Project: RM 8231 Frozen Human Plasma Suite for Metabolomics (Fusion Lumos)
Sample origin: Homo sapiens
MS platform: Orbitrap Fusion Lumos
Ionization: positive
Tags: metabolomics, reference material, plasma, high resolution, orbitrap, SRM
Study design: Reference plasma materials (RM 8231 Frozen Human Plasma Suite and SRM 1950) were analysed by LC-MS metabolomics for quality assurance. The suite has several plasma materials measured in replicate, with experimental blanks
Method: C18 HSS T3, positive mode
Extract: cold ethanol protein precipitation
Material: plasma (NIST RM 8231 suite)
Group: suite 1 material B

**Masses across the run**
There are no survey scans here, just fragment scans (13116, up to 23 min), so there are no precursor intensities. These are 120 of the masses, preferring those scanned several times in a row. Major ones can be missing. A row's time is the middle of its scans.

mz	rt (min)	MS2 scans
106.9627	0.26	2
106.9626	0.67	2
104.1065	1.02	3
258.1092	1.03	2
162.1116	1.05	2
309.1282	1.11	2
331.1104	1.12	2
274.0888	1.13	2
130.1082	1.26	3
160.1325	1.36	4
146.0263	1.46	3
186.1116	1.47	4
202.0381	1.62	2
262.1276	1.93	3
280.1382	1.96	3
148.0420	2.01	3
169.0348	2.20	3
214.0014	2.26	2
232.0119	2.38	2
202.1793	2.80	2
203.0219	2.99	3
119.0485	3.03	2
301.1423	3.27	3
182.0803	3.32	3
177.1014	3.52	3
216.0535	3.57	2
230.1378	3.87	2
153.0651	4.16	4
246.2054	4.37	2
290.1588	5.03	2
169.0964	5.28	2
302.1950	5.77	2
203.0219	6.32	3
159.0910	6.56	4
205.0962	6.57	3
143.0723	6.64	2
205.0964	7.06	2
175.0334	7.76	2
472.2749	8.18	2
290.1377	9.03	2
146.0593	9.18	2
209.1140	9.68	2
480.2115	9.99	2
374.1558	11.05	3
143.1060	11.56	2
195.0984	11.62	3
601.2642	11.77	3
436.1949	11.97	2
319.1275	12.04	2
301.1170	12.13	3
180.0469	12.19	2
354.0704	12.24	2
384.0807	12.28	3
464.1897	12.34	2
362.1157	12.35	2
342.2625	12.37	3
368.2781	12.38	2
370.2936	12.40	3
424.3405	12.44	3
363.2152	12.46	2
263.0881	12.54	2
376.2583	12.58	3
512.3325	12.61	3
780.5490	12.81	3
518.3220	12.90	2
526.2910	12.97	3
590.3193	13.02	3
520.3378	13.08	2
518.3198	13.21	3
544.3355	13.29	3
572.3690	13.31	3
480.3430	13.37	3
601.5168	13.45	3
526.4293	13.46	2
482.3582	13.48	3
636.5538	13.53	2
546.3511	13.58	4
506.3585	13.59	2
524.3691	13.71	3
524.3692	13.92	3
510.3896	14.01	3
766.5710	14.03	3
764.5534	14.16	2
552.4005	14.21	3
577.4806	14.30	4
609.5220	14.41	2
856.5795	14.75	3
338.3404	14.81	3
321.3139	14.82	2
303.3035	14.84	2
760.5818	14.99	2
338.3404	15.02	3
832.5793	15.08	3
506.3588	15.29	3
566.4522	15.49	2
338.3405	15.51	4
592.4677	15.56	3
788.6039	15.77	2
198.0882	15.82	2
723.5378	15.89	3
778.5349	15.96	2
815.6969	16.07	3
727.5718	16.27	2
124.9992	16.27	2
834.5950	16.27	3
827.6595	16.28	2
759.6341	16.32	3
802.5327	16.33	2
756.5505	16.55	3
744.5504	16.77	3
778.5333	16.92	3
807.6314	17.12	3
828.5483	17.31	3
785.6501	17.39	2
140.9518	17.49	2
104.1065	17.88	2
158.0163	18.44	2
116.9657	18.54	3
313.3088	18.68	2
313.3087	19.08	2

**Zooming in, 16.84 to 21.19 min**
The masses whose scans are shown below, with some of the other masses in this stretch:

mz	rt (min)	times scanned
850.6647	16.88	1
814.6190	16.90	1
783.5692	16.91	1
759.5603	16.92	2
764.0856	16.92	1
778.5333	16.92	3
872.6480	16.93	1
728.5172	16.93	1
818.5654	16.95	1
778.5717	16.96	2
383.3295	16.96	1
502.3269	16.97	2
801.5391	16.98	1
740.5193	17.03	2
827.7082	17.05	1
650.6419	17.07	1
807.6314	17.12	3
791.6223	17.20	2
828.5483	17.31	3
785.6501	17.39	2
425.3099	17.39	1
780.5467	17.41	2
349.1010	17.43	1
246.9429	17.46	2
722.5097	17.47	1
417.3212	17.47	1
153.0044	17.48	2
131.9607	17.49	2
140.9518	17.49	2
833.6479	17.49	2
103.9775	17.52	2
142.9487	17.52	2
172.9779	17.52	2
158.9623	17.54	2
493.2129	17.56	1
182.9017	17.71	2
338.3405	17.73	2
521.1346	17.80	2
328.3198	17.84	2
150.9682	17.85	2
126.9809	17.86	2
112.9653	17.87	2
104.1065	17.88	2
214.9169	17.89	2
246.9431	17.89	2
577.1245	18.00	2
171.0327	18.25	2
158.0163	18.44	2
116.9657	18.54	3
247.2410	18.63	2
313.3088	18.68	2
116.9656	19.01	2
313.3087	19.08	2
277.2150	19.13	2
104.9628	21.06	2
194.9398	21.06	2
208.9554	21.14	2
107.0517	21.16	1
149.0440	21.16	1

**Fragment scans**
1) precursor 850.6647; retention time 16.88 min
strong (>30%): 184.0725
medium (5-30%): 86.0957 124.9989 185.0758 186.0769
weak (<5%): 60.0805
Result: ether phosphatidylcholine; PC O-42:5; C50H92NO7P; [M+H]+.
Fragment ions: 184.0725 = C5H15NO4P+ | 124.9989 = C2H6O4P+ | 86.0957 = C5H12N+

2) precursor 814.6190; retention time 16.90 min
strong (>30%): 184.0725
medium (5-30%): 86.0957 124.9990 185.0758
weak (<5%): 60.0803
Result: Probably PC 38:3, C46H86NO8P, as [M+H]+. What was isolated is the M+2 isotope of that ion. (p = 0.78)

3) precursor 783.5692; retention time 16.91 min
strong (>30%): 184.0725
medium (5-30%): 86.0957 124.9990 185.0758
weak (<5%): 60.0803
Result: Best ion formula, uncertain: C42H82NNaO8P+. What was isolated is the M+1 isotope of that ion. (p = 0.69)

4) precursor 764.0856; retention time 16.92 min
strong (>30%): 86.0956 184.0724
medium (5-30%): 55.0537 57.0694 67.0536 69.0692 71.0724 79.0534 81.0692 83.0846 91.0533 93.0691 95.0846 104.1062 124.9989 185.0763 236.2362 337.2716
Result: Low-mass fragments fit 104.1062 C5H14NO+, 95.0846 C7H11+, 93.0691 C7H9+, 91.0533 C7H7+, 86.0956 C5H12N+, 83.0846 C6H11+, 81.0692 C6H9+, 79.0534 C6H7+, 69.0692 C5H9+, 67.0536 C5H7+, 57.0694 C4H9+, 55.0537 C4H7+.

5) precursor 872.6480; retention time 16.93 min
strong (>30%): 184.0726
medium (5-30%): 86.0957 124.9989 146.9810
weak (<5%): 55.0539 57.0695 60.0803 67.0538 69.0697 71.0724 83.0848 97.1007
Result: Comes out with scan 1, and the two masses fit one molecule, C50H92NO7P, as [M+H]+ there and [M+Na]+ here. So this ion is probably C50H92NNaO7P+.
Fragment ions: 146.9810 = C2H5NaO4P+ | 86.0957 = C5H12N+ | 69.0697 = C5H9+

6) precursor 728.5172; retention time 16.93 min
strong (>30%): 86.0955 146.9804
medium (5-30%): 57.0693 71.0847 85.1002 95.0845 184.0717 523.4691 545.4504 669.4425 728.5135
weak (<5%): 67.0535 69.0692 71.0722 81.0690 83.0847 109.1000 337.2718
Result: C38H76NNaO8P+; most likely C38H76NO8P as [M+Na]+. No structure assigned. (p = 0.92). Class: Glycerophospholipids.
Fragment ions: 728.5135 = C38H76NNaO8P+ (precursor) | 669.4425 = C35H67NaO8P+ (loss of C3H9N) | 545.4504 = C33H62NaO4+ | 523.4691 = C33H63O4+ | 146.9804 = C2H5NaO4P+ | 109.1000 = C8H13+ | 95.0845 = C7H11+ | 86.0955 = C5H12N+ | 85.1002 = C6H13+ | 81.0690 = C6H9+ | 71.0847 = C5H11+ | 57.0693 = C4H9+

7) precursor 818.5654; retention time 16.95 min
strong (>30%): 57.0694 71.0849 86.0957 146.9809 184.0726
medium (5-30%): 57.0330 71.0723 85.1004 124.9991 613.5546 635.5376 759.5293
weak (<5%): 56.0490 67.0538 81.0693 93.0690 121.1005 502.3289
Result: Best ion formula, uncertain: C45H82NNaO8P+. (p = 0.69). Class: Glycerophospholipids.
Fragment ions: 759.5293 = C45H76O7P+ | 635.5376 = C39H74NO3P+• | 146.9809 = C2H5NaO4P+ | 86.0957 = C5H12N+ | 85.1004 = C6H13+ | 81.0693 = C6H9+ | 71.0849 = C5H11+ | 67.0538 = C5H7+ | 57.0694 = C4H9+ | 57.0330 = C3H5O+

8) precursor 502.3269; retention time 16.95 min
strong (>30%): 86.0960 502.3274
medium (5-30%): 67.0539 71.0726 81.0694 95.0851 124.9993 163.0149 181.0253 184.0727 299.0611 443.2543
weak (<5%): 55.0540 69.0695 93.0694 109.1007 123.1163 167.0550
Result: C26H49NO6P+; most likely C26H48NO6P as [M+H]+. No structure assigned. (p = 0.72). Class: Glycerophospholipids.
Fragment ions: 502.3274 = C26H49NO6P+ (precursor) | 184.0727 = C5H15NO4P+ | 181.0253 = C5H10O5P+ | 163.0149 = C5H8O4P+ | 124.9993 = C2H6O4P+ | 95.0851 = C7H11+ | 86.0960 = C5H12N+ | 81.0694 = C6H9+ | 67.0539 = C5H7+

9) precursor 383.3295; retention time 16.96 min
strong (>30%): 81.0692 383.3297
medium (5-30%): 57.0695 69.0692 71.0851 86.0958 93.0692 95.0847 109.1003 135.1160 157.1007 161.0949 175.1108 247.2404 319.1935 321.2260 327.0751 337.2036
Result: Low-mass fragments fit 135.1160 C10H15+, 109.1003 C8H13+, 95.0847 C7H11+, 93.0692 C7H9+, 86.0958 C5H12N+, 81.0692 C6H9+, 71.0851 C5H11+, 69.0692 C5H9+, 57.0695 C4H9+.

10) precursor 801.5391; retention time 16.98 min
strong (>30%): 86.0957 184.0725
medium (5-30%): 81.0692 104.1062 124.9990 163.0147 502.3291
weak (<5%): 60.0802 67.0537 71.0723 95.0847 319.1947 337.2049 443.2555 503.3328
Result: Low-mass fragments fit 104.1062 C5H14NO+, 86.0957 C5H12N+, 81.0692 C6H9+.

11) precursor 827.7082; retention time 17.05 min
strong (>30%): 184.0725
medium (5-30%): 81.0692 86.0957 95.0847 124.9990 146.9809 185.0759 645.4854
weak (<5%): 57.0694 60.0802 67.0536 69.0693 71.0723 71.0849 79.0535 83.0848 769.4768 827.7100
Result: Low-mass fragments fit 95.0847 C7H11+, 86.0957 C5H12N+, 81.0692 C6H9+.

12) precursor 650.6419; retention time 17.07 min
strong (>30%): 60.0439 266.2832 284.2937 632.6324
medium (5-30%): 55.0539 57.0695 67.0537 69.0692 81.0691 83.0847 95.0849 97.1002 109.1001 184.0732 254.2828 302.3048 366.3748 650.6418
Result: Ion formula C42H84NO3+; adduct and structure open. (p = 1.00). Class: Sphingolipids.
Fragment ions: 650.6418 = C42H84NO3+ (precursor) | 266.2832 = C18H36N+ | 254.2828 = C17H36N+ | 109.1001 = C8H13+ | 97.1002 = C7H13+ | 95.0849 = C7H11+ | 83.0847 = C6H11+ | 81.0691 = C6H9+ | 69.0692 = C5H9+ | 67.0537 = C5H7+ | 60.0439 = C2H6NO+ | 57.0695 = C4H9+ | 55.0539 = C4H7+

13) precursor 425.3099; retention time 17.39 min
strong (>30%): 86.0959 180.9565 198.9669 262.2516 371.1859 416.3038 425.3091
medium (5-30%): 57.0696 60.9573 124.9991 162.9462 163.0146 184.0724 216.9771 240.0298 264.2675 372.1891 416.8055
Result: Low-mass fragments fit 86.0959 C5H12N+, 57.0696 C4H9+.

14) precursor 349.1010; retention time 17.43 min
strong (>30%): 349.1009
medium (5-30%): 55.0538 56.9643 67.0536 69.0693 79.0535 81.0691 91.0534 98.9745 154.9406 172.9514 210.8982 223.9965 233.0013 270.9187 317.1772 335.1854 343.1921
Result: Low-mass fragments fit 91.0534 C7H7+, 81.0691 C6H9+, 79.0535 C6H7+, 69.0693 C5H9+, 67.0536 C5H7+, 55.0538 C4H7+.

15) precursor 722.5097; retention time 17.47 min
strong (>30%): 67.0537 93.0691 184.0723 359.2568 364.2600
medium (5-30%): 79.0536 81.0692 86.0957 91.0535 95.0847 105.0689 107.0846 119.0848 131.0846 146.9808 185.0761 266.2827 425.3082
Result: C41H73NO7P+; most likely C41H72NO7P as [M+H]+. No structure assigned. (p = 0.99). Class: Glycerophospholipids.
Fragment ions: 364.2600 = C25H34NO+ | 266.2827 = C18H36N+ | 184.0723 = C5H15NO4P+ | 131.0846 = C10H11+ | 119.0848 = C9H11+ | 107.0846 = C8H11+ | 105.0689 = C8H9+ | 95.0847 = C7H11+ | 93.0691 = C7H9+ | 91.0535 = C7H7+ | 86.0957 = C5H12N+ | 81.0692 = C6H9+ | 79.0536 = C6H7+ | 67.0537 = C5H7+

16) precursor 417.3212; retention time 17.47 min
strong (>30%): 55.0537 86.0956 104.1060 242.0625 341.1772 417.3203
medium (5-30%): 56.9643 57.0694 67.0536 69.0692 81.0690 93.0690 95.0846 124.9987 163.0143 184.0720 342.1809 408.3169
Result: Low-mass fragments fit 104.1060 C5H14NO+, 95.0846 C7H11+, 93.0690 C7H9+, 86.0956 C5H12N+, 81.0690 C6H9+, 69.0692 C5H9+, 67.0536 C5H7+, 57.0694 C4H9+, 55.0537 C4H7+.

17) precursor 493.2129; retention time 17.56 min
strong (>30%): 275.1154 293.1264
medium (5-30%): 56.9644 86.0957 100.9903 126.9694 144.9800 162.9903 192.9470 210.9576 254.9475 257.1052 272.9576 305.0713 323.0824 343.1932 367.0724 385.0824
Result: Low-mass fragments fit 86.0957 C5H12N+.

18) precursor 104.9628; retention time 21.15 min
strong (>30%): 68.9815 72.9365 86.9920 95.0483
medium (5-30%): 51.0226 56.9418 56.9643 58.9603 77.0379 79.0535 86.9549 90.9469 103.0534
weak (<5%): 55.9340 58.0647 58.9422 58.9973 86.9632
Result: Likely inorganic or metal-containing ion. A better scan would help confirm this. (p = 0.78)

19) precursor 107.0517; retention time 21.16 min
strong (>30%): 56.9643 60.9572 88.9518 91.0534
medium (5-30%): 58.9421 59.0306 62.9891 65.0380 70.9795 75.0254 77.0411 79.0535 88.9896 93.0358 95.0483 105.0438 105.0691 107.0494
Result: Best ion formula, uncertain: C4H11OS+. This spectrum alone may not be enough to confirm it. Some main peaks are unassigned, so the spectrum may be mixed.

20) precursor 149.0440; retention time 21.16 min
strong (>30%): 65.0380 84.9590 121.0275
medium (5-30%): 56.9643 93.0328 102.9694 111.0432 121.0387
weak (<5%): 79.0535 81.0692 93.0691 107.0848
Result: Best ion formula, uncertain: C5H9O5+. This spectrum alone may not be enough to confirm it. Some main peaks are unassigned, so the spectrum may be mixed.

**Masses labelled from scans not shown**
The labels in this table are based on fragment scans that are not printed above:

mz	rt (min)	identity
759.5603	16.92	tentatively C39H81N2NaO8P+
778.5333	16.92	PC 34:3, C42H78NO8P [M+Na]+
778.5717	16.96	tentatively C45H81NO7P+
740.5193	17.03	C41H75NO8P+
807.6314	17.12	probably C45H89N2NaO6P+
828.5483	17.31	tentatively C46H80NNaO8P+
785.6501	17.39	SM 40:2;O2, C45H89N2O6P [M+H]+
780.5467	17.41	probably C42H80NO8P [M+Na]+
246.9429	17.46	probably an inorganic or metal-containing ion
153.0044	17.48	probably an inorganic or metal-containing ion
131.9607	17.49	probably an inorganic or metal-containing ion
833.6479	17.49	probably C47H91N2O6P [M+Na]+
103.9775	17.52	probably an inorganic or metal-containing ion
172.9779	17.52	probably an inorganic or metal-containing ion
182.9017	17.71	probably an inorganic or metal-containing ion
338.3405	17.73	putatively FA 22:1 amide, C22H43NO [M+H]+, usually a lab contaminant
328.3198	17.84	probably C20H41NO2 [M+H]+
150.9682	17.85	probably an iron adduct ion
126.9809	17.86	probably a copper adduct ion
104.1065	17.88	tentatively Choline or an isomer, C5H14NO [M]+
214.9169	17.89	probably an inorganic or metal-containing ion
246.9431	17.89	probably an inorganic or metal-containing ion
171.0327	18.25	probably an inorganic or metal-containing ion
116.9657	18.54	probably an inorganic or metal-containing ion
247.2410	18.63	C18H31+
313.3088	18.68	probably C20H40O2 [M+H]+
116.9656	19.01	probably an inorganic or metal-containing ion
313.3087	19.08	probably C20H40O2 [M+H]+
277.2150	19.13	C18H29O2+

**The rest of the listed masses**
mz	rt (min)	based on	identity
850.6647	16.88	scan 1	PC O-42:5, C50H92NO7P [M+H]+
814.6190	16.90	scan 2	perhaps an isotope peak of C46H87NO8P+
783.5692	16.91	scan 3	perhaps an isotope peak of C42H82NNaO8P+
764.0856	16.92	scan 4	no label
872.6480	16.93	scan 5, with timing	probably [M+Na]+ of the molecule that gives 850.6647 (PC O-42:5)
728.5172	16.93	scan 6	probably C38H76NO8P [M+Na]+
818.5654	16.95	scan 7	tentatively C45H82NNaO8P+
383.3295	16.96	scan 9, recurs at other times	no label (perhaps background, or a peak's tail)
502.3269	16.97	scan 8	probably C26H48NO6P [M+H]+
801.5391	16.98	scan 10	no label
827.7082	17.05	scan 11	no label
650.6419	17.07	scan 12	C42H84NO3+
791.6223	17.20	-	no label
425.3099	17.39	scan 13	no label
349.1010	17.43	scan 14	no label
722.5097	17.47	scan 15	probably C41H72NO7P [M+H]+
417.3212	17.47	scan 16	no label
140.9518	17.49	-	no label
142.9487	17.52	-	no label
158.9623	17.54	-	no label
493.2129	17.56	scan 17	no label
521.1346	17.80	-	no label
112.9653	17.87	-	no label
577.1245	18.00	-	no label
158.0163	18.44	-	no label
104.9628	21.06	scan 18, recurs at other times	probably an inorganic or metal-containing ion (perhaps background, or a peak's tail)
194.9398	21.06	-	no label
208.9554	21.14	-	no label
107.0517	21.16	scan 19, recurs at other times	tentatively C4H11OS+ (the spectrum may be mixed) (perhaps background, or a peak's tail)
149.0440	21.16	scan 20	tentatively C5H9O5+ (the spectrum may be mixed)

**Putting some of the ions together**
- At 16.88 min, 2 masses probably come from one molecule, PC O-42:5 (C50H92NO7P): 850.6647 [M+H]+ and 872.6480 [M+Na]+.